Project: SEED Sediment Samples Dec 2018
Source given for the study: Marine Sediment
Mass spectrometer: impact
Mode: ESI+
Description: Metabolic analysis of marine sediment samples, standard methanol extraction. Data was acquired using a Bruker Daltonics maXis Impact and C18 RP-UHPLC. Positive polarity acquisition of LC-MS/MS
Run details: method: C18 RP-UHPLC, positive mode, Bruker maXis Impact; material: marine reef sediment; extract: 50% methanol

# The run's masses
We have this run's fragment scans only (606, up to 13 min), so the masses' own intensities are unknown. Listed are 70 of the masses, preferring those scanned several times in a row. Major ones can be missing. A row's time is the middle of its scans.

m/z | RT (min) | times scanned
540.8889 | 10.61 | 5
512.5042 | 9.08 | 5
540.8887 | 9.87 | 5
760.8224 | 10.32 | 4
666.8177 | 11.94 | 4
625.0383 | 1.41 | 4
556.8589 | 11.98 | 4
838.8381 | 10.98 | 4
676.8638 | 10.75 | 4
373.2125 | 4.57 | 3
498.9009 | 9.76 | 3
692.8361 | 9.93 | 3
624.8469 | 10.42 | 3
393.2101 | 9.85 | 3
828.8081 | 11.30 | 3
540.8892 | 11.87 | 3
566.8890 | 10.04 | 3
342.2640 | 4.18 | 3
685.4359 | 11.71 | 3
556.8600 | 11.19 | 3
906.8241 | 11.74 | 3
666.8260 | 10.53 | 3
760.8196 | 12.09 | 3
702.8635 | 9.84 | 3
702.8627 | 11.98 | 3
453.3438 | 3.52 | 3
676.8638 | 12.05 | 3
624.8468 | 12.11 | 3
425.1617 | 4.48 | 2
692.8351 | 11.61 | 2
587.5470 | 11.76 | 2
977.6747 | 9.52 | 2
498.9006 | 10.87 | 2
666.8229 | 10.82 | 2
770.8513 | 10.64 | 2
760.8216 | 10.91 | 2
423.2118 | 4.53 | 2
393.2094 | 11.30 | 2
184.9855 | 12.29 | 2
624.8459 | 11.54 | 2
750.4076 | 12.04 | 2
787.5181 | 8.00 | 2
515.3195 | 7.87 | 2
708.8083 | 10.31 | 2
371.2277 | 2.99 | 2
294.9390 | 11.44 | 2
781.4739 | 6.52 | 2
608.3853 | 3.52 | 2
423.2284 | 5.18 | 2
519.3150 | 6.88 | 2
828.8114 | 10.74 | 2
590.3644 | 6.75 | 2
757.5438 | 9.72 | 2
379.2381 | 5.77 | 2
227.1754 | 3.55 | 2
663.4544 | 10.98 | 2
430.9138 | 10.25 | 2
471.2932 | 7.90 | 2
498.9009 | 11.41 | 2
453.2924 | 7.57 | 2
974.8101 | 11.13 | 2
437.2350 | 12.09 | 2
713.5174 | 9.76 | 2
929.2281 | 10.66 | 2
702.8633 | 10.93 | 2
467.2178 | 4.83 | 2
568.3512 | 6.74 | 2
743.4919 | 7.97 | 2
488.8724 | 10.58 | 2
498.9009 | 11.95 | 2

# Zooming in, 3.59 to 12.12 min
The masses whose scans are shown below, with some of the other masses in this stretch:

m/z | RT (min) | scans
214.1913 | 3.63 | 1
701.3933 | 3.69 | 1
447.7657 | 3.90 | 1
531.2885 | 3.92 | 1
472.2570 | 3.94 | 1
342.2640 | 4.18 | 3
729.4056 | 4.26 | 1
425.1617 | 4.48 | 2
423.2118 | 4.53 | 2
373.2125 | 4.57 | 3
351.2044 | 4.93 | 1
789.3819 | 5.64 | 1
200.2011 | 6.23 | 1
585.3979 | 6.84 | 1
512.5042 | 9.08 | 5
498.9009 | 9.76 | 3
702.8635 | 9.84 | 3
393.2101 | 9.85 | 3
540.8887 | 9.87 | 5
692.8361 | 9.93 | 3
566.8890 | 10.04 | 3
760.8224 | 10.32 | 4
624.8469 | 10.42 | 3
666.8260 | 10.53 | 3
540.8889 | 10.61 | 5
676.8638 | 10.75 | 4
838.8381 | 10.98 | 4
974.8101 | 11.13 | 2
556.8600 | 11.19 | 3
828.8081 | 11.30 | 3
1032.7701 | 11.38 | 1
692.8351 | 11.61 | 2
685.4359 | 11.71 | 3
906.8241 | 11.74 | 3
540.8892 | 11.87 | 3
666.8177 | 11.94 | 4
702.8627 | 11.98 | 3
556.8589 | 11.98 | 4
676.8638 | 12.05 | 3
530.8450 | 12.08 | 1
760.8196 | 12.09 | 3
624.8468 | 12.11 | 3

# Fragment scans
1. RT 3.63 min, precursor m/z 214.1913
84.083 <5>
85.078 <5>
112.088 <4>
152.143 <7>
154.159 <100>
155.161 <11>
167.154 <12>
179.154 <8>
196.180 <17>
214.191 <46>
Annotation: Likely formula C11H23N3O ([M+H]+, ion C11H24N3O+).
Assigned peaks:
- 152.143 C10H18N+ (CH6N2O lost)
- 154.159 C10H20N+ (CH4N2O lost)
- 167.154 C10H19N2+ (CH5NO lost)
- 179.154 C11H19N2+ (H2O + NH3 lost)
- 196.180 C11H22N3+ (H2O lost)
- 214.191 C11H24N3O+ precursor

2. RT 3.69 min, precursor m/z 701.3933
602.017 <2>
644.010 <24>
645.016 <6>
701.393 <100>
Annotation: Ion formula probably C30H62NaO16+. This ion alone may not settle the call.

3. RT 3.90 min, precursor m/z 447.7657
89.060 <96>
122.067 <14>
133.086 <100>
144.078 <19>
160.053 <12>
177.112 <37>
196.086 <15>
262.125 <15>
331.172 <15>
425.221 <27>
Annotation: Fragments with one fitting formula: 133.086 C6H13O3+, 89.060 C4H9O2+. Formula: undetermined. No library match.

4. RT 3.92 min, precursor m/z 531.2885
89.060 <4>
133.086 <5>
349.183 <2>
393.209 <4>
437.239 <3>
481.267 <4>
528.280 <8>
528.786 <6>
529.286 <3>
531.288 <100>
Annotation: Fragments with one fitting formula: 133.086 C6H13O3+, 89.060 C4H9O2+. Formula: undetermined. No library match.

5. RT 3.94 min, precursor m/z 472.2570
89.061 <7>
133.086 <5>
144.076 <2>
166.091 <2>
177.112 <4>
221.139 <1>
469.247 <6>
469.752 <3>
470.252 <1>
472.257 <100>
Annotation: Fragments with one fitting formula: 144.076 C5H10N3O2+, 133.086 C6H13O3+. Formula: undetermined. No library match.

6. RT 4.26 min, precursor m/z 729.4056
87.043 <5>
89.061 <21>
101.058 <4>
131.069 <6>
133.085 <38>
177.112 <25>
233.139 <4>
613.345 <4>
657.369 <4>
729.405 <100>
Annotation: Fragments with one fitting formula: 133.085 C6H13O3+, 87.043 C4H7O2+. Formula: undetermined. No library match.

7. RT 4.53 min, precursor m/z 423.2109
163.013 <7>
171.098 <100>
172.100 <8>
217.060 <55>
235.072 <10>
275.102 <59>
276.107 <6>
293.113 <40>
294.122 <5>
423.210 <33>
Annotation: Likely formula C17H37O8P ([M+Na]+, ion C17H37NaO8P+).
Assigned peaks:
- 163.013 C3H9NaO4P+
- 171.098 C7H16NaO3+
- 217.060 C7H15NaO4P+
- 275.102 C10H21NaO5P+
- 293.113 C10H23NaO6P+
- 423.210 C17H37NaO8P+ precursor

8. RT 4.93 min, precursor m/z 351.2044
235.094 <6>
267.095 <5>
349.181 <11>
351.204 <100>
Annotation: Composition C20H28N2NaO2+; not identified further. This ion alone may not settle the call.

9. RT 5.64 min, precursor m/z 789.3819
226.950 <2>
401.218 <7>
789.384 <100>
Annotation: Likely formula C44H54N4O8 ([M+Na]+, ion C44H54N4NaO8+). This ion alone may not settle the call.

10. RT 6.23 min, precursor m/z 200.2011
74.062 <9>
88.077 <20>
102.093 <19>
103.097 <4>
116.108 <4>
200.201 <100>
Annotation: Composition C12H26NO+; not identified further.

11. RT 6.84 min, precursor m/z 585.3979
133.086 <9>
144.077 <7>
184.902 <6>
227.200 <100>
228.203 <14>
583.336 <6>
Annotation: Fragments with one fitting formula: 144.077 C5H10N3O2+, 133.086 C6H13O3+. Formula: undetermined. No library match.

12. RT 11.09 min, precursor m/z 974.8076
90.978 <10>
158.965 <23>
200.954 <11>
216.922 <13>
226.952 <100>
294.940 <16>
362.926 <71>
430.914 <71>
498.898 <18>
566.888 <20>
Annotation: Reads as salt cluster ion.

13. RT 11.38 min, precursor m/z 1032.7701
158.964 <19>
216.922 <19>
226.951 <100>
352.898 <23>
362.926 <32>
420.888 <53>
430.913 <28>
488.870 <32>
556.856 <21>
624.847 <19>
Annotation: Likely salt cluster ion: C14O14ClF21Na9+.

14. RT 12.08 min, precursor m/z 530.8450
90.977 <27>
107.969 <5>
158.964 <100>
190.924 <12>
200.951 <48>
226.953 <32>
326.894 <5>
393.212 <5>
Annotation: Likely salt cluster ion: C5H9O12Cl2Na7K+.

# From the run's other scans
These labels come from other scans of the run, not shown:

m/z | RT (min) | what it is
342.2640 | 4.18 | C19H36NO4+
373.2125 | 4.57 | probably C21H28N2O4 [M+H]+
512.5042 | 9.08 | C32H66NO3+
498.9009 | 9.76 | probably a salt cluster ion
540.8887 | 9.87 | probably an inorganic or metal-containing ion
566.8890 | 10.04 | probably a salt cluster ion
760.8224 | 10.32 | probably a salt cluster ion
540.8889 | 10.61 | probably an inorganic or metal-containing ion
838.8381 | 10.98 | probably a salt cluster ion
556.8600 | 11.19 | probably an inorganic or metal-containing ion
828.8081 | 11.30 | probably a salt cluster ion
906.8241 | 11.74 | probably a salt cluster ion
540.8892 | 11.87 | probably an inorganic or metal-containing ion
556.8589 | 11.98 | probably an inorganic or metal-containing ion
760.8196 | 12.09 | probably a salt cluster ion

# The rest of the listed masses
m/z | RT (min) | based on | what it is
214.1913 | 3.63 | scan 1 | probably C11H23N3O [M+H]+
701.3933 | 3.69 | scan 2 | tentatively C30H62NaO16+
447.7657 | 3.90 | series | probably an ethoxylated polymer, in a series with steps of C2H4O
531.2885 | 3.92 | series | probably an ethoxylated polymer, in a series with steps of C2H4O
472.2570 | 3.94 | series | probably an ethoxylated polymer, in a series with steps of C2H4O
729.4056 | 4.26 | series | probably an ethoxylated polymer, in a series with steps of C2H4O
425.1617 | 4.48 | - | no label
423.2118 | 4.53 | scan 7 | probably C17H37O8P [M+Na]+
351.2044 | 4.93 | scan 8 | probably C20H28N2NaO2+
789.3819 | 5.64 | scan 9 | probably C44H54N4O8 [M+Na]+
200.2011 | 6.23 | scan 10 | probably C12H26NO+
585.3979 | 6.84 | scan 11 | no label
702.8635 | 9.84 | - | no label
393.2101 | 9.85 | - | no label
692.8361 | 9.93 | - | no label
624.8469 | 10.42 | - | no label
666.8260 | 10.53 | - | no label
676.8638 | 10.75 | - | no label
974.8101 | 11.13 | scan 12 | probably a salt cluster ion
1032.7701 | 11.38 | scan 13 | probably a salt cluster ion
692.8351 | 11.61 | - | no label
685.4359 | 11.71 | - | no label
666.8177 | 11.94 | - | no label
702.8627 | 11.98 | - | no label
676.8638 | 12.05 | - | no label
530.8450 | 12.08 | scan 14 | probably a salt cluster ion
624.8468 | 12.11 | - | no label